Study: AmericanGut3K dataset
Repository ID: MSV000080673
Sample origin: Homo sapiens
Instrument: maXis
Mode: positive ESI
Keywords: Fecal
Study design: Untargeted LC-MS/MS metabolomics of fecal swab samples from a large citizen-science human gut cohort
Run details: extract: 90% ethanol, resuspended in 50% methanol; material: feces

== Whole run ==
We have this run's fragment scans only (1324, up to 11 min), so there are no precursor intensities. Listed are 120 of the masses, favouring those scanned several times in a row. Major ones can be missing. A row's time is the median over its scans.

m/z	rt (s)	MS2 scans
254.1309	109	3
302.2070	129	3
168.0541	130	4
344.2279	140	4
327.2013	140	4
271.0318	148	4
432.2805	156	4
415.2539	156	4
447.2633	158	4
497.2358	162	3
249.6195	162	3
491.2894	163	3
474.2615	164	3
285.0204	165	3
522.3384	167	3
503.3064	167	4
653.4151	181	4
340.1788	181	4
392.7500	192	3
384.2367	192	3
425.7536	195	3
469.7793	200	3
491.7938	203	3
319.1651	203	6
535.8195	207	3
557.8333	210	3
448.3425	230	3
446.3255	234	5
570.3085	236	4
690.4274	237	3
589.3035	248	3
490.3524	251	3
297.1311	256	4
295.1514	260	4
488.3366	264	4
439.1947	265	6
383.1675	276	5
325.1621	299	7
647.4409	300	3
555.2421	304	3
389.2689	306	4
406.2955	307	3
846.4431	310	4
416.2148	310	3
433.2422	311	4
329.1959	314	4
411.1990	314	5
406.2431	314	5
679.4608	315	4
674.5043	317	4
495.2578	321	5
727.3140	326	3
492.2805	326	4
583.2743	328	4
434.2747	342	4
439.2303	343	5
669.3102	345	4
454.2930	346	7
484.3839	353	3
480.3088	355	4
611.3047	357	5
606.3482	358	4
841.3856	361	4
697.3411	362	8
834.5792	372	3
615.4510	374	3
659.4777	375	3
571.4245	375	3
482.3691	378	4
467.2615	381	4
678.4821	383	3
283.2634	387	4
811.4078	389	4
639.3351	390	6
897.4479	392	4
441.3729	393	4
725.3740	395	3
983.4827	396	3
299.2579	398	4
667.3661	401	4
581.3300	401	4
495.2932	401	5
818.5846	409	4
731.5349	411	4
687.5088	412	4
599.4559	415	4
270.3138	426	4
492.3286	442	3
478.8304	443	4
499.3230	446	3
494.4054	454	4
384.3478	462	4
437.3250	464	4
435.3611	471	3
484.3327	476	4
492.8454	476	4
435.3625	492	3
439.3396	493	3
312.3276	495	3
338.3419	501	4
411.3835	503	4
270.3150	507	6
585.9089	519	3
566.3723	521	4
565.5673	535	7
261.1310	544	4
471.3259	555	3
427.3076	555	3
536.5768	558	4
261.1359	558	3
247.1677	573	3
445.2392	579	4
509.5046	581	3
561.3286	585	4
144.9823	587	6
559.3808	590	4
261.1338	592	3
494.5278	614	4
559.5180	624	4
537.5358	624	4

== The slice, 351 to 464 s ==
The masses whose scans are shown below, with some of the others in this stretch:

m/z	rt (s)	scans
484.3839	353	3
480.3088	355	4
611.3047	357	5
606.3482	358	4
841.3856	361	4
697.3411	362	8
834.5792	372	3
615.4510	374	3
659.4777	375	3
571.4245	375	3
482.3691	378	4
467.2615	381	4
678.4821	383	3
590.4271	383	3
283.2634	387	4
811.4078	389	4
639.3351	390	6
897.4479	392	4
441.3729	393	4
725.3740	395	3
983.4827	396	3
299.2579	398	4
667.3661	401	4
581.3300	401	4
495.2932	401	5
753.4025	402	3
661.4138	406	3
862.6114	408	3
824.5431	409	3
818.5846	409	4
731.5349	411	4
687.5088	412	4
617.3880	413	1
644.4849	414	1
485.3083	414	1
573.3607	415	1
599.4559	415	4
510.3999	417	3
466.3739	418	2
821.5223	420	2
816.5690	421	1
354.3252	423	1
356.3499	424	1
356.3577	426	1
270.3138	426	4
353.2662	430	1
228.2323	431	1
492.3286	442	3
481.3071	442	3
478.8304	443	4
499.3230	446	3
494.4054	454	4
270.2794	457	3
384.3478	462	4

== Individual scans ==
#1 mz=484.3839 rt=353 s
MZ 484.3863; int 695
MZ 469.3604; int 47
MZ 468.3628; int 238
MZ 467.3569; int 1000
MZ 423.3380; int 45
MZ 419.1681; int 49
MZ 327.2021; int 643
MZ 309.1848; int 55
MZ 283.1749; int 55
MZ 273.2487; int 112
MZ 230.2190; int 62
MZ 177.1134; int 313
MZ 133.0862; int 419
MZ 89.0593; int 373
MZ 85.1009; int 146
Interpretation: Ion formula C24H54NO8+; adduct and structure open.
Assigned peaks: m/z 85.1009 C6H13+; m/z 89.0593 C4H9O2+; m/z 133.0862 C6H13O3+; m/z 177.1134 C11H15NO+•; m/z 283.1749 C12H27O7+; m/z 327.2021 C14H31O8+; m/z 467.3569 C24H51O8+; m/z 484.3863 precursor

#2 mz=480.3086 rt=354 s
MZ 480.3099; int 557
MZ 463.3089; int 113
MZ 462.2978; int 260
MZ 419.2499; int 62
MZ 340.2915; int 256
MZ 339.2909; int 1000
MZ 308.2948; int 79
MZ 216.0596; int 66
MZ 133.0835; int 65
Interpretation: [M+H]+ of LPE 18:1, C23H46NO7P (rule-based lipid annotation). The chain is known only by its carbons and double bonds.
Assigned peaks: m/z 308.2948 C20H38NO+; m/z 339.2909 C21H39O3+; m/z 462.2978 C23H45NO6P+; m/z 480.3099 precursor

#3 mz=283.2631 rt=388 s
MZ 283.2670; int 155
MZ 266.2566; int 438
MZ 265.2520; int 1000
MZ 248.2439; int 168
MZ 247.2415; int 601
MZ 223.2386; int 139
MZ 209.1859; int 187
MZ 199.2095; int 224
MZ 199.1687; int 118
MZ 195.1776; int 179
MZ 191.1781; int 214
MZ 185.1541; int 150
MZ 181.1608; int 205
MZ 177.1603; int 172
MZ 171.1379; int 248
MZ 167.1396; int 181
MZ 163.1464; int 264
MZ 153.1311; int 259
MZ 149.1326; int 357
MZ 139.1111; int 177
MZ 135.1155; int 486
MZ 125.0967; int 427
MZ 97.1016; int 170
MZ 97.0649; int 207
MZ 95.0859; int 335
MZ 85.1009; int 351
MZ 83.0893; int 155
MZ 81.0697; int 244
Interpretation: Ion formula C18H35O2+; adduct and structure open.
Assigned peaks: m/z 81.0697 C6H9+; m/z 85.1009 C6H13+; m/z 95.0859 C7H11+; m/z 97.0649 C6H9O+; m/z 97.1016 C7H13+; m/z 125.0967 C8H13O+; m/z 135.1155 C10H15+; m/z 139.1111 C9H15O+; m/z 149.1326 C11H17+; m/z 171.1379 C10H19O2+; m/z 185.1541 C11H21O2+; m/z 199.1687 C12H23O2+; m/z 247.2415 C18H31+; m/z 265.2520 C18H33O+

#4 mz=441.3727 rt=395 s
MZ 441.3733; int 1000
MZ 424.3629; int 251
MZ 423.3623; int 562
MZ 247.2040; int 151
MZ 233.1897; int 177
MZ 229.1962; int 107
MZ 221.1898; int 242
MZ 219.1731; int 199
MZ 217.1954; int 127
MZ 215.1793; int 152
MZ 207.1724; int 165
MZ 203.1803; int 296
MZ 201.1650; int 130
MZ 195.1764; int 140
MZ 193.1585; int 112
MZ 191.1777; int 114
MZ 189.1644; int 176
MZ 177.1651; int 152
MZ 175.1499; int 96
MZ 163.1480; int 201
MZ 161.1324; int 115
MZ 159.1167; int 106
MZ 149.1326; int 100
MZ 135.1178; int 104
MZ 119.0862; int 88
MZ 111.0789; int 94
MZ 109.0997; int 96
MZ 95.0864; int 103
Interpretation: Ion formula C30H49O2+; adduct and structure open. Likely class: Prenol lipids.
Assigned peaks: m/z 119.0862 C9H11+; m/z 149.1326 C11H17+; m/z 159.1167 C12H15+; m/z 161.1324 C12H17+; m/z 163.1480 C12H19+; m/z 189.1644 C14H21+; m/z 193.1585 C13H21O+; m/z 215.1793 C16H23+; m/z 217.1954 C16H25+; m/z 219.1731 C15H23O+; m/z 221.1898 C15H25O+; m/z 233.1897 C16H25O+; m/z 247.2040 C17H27O+; m/z 423.3623 C30H47O+; m/z 441.3733 precursor

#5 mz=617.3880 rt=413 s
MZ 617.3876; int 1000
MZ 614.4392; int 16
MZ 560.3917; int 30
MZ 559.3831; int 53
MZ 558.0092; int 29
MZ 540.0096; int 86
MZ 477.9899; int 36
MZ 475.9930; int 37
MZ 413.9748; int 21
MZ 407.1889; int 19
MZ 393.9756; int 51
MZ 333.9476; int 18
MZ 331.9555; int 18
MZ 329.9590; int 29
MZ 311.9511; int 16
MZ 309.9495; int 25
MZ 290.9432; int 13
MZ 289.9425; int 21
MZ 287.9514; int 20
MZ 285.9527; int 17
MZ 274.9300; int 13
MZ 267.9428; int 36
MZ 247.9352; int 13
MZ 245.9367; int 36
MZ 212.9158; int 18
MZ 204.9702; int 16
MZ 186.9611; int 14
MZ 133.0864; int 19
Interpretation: Tentative composition C30H58NaO11+. This scan alone may not settle the call.

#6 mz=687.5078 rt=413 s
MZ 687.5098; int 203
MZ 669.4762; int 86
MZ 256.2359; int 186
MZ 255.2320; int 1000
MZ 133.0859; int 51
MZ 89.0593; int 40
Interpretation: Tentative composition C35H73O12+. Likely class: Organooxygen compounds. The selected precursor is its M+2 isotope peak.

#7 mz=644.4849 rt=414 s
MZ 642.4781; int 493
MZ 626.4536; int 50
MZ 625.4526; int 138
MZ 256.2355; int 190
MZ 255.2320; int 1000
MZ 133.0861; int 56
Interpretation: Tentative composition C34H71KNO7+. This ion alone may not settle the call.
Assigned peaks: m/z 255.2320 C16H31O2+

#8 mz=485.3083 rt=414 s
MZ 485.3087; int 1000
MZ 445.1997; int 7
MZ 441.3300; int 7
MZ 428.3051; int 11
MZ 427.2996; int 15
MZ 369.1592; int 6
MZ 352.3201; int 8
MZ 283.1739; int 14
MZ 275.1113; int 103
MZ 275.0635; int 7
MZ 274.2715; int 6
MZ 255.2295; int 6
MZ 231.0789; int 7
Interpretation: Ion C24H46NaO8+, likely [M+Na]+ of C24H46O8; structure open. This scan alone may not settle the call.
Structure candidates for C24H46O8 [M+Na]+, most likely first: CCCCCCCCCCCCCC(=O)OCCOCCOCCOCCOCC(=O)O (in silico), p=0.17; none of these, p=0.83
Assigned peaks: m/z 283.1739 C12H27O7+; m/z 427.2996 C22H44NaO6+; m/z 485.3087 precursor

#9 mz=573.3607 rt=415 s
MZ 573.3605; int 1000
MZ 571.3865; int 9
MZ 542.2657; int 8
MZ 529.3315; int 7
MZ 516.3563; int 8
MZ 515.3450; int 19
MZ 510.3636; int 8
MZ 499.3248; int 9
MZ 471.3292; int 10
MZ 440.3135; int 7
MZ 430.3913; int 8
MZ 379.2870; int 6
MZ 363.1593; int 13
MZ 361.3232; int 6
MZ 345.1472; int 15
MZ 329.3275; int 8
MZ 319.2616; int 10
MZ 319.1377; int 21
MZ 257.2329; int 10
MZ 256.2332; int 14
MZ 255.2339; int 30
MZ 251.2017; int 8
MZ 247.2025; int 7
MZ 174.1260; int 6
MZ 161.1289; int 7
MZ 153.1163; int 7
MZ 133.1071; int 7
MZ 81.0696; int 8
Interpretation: Ion formula C28H54NaO10+; adduct and structure open. This scan alone may not settle the call.

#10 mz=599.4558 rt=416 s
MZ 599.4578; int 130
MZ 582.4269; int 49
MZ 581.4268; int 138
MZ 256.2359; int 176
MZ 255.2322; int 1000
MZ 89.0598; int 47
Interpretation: Tentative composition C31H65O10+. The selected precursor is its M+2 isotope peak.

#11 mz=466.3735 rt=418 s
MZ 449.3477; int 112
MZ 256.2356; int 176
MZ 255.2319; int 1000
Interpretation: Tentatively CCCCCCCCCCCCCC(=O)OCCOCCOCCOCCOCCO or a related isomer (C24H48O7, [M+NH4]+). Likely class: Fatty Acyls.
Assigned peaks: m/z 255.2319 C16H31O2+; m/z 449.3477 C24H49O7+

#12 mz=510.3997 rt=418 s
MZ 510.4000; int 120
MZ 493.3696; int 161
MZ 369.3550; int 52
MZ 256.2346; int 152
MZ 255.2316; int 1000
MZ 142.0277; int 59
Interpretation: Tentatively CCCCCCCCCCCCCC(=O)OCCOCCOCCOCCOCCOCCO or a related isomer (C26H52O8, [M+NH4]+). Likely class: Fatty Acyls.
Assigned peaks: m/z 255.2316 C16H31O2+; m/z 493.3696 C26H53O8+; m/z 510.4000 precursor

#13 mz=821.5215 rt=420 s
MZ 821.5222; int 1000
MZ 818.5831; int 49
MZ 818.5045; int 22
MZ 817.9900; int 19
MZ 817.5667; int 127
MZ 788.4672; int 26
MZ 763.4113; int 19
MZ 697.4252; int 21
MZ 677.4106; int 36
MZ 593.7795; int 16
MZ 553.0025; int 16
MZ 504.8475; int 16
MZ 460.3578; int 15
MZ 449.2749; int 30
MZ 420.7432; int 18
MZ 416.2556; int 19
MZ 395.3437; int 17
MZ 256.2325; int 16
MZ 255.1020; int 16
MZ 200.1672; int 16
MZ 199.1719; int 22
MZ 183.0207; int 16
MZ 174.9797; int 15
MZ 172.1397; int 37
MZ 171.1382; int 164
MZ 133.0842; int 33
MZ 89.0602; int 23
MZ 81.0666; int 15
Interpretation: Tentative composition C40H78NaO15+. This scan alone may not settle the call.

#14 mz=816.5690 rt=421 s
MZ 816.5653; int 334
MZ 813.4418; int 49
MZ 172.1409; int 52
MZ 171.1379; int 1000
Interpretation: Tentatively CCCCCCCC(=O)OCCOCCOCCOCCOCCOCCOCCOCCOCCOCCOCCOCCOC(=O)CCCCCCC or a related isomer (C40H78O15, [M+NH4]+). This scan alone may not settle the call.
Structure candidates for C40H78O15 [M+NH4]+, most likely first: CCCCCCCC(=O)OCCOCCOCCOCCOCCOCCOCCOCCOCCOCCOCCOCCOC(=O)CCCCCCC, p=0.39; CCCCCCCCCC(=O)OCCOCCOCCOCCOCCOCCOCCOCCOCCOCCOCCOCCOC(=O)CCCCC, p=0.10; CCCCC(CC)C(=O)OCCOCCOCCOCCOCCOCCOCCOCCOCCOCCOCCOCCOC(=O)C(CC)CCCC, p=0.10; CCCCCCCC(=O)OCCOCCOCCOCCOCCOCCOCCOCCOCCOCCOCCOCCOC(=O)C(CC)CCCC, p=0.08; none of these, p=0.33
Assigned peaks: m/z 171.1379 C10H19O2+; m/z 816.5653 precursor

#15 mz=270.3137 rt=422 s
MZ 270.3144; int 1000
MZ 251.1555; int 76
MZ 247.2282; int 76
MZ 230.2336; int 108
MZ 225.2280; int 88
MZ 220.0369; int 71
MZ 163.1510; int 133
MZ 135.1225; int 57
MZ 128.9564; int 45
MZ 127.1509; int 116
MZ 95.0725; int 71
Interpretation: Tentative composition C18H40N+. This scan alone may not settle the call.

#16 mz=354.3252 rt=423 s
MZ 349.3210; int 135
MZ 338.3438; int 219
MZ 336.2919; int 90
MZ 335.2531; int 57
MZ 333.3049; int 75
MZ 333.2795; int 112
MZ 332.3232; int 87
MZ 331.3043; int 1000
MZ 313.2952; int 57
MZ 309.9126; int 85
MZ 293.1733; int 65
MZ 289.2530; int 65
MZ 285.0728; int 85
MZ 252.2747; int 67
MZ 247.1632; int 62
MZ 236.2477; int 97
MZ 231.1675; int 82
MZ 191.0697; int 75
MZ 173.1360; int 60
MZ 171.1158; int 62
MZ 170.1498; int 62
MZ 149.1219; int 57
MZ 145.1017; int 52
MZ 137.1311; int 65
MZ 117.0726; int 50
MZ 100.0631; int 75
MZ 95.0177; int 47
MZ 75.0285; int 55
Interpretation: By mass alone: 145.1017 C11H13+. No confident formula. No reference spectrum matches.

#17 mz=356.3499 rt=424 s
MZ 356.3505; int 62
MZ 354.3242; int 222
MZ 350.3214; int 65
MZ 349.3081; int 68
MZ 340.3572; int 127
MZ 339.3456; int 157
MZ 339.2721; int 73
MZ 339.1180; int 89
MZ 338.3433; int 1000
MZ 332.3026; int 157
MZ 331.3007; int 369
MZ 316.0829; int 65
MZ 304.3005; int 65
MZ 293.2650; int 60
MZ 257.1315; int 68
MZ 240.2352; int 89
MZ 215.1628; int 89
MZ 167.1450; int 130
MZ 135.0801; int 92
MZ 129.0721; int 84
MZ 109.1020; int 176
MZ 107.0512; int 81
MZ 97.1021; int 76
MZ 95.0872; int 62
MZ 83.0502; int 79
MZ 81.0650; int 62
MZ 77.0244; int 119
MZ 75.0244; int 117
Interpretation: Ion formula C22H46NO2+; adduct and structure open. This scan alone may not settle the call.

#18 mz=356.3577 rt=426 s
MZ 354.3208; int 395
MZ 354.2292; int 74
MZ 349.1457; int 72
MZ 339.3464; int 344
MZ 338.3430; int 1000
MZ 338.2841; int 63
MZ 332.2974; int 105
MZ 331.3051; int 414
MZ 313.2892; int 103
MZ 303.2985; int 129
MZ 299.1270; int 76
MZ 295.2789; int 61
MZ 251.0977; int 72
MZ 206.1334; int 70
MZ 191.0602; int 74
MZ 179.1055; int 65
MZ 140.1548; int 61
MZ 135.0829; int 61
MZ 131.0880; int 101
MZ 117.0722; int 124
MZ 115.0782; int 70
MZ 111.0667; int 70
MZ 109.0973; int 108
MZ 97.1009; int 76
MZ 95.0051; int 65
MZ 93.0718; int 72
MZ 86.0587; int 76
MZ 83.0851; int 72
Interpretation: By mass alone: 97.1009 C7H13+, 83.0851 C6H11+. No confident formula. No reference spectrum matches.

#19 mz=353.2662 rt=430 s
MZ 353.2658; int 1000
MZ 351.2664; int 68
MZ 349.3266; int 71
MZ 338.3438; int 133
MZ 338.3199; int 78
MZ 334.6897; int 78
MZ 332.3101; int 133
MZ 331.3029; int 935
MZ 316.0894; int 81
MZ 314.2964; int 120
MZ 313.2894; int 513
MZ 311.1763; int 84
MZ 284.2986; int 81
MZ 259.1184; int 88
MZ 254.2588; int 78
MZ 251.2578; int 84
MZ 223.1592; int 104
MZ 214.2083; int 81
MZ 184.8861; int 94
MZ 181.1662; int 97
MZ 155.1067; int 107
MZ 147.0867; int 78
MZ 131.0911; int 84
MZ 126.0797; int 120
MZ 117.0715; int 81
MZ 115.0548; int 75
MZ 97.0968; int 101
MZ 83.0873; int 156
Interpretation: Ion formula C19H38NaO4+; adduct and structure open. This ion alone may not settle the call. Much of the strong signal is not assigned to this ion.

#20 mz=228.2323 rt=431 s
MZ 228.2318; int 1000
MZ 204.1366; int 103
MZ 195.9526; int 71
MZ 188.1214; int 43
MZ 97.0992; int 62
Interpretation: Tentative composition C14H30NO+.

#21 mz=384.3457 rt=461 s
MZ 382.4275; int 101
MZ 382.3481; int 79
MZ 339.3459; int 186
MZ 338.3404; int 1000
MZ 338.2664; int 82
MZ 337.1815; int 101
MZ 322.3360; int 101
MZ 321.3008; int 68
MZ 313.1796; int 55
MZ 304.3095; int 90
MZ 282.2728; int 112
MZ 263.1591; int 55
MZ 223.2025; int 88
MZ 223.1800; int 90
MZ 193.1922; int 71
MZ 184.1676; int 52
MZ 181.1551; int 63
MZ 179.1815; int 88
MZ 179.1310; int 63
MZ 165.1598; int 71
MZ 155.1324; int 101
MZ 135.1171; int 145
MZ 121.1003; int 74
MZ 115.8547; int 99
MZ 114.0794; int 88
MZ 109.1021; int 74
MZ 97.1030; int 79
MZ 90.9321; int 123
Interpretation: Ion formula C23H46NO3+; adduct and structure open.
Assigned peaks: m/z 121.1003 C9H13+; m/z 135.1171 C10H15+; m/z 338.3404 C22H44NO+

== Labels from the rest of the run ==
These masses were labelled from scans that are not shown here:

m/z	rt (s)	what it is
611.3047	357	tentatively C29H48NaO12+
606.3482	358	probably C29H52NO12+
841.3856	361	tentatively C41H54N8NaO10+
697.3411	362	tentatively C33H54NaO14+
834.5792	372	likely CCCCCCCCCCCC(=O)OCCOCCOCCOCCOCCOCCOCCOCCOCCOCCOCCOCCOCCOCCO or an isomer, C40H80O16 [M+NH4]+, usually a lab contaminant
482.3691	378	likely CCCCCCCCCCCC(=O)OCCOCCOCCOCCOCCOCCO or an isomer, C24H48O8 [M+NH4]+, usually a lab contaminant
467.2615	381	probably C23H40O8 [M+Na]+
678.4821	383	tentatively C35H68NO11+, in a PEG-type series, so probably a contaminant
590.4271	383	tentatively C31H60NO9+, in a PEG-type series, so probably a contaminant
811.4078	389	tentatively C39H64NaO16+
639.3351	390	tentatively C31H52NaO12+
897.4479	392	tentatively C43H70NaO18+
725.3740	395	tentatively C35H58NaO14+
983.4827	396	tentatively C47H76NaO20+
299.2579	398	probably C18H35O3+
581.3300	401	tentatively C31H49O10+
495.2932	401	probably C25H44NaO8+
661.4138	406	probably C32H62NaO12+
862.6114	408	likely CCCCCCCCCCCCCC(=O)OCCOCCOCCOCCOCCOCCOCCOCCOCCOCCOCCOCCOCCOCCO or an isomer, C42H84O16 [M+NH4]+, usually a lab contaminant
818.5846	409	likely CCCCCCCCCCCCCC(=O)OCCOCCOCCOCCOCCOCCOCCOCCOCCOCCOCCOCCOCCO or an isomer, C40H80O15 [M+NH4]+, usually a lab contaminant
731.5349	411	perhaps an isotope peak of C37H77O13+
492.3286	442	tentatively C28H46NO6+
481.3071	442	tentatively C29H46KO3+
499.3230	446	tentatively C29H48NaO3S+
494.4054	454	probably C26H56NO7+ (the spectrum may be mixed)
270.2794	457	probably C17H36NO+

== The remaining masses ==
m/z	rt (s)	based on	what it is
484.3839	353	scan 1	C24H54NO8+, in a PEG-type series, so probably a contaminant
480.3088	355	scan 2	LPE 18:1, C23H46NO7P [M+H]+
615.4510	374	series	likely an ethoxylated polymer, one of a series 44.026 Da apart in neutral mass
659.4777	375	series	likely an ethoxylated polymer, one of a series 44.026 Da apart in neutral mass
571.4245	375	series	likely an ethoxylated polymer, one of a series 44.026 Da apart in neutral mass
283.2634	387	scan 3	C18H35O2+
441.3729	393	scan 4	C30H49O2+
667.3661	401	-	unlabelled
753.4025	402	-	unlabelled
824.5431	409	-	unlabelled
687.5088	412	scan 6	perhaps an isotope peak of C35H73O12+
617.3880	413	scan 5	tentatively C30H58NaO11+
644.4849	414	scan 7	tentatively C34H71KNO7+
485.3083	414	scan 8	probably C24H46O8 [M+Na]+
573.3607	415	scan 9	probably C28H54NaO10+
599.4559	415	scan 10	perhaps an isotope peak of C31H65O10+
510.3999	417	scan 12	tentatively CCCCCCCCCCCCCC(=O)OCCOCCOCCOCCOCCOCCO or an isomer, C26H52O8 [M+NH4]+, usually a lab contaminant
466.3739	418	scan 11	tentatively CCCCCCCCCCCCCC(=O)OCCOCCOCCOCCOCCO or an isomer, C24H48O7 [M+NH4]+, usually a lab contaminant
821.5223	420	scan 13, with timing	probably [M+Na]+ of the molecule that gives 816.5690 (C40H78O15), usually a lab contaminant
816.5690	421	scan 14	tentatively CCCCCCCC(=O)OCCOCCOCCOCCOCCOCCOCCOCCOCCOCCOCCOCCOC(=O)CCCCCCC or an isomer, C40H78O15 [M+NH4]+, usually a lab contaminant
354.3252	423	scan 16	unlabelled
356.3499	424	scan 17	probably C22H46NO2+
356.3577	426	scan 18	unlabelled
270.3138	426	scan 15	tentatively C18H40N+
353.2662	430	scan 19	probably C19H38NaO4+ (the spectrum may be mixed)
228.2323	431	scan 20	tentatively C14H30NO+
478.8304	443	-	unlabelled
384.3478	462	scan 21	C23H46NO3+

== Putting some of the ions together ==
- At 421 s, 2 masses probably come from one molecule, tentatively CCCCCCCC(=O)OCCOCCOCCOCCOCCOCCOCCOCCOCCOCCOCCOCCOC(=O)CCCCCCC or an isomer (C40H78O15), usually a lab contaminant: 816.5690 [M+NH4]+ and 821.5223 [M+Na]+.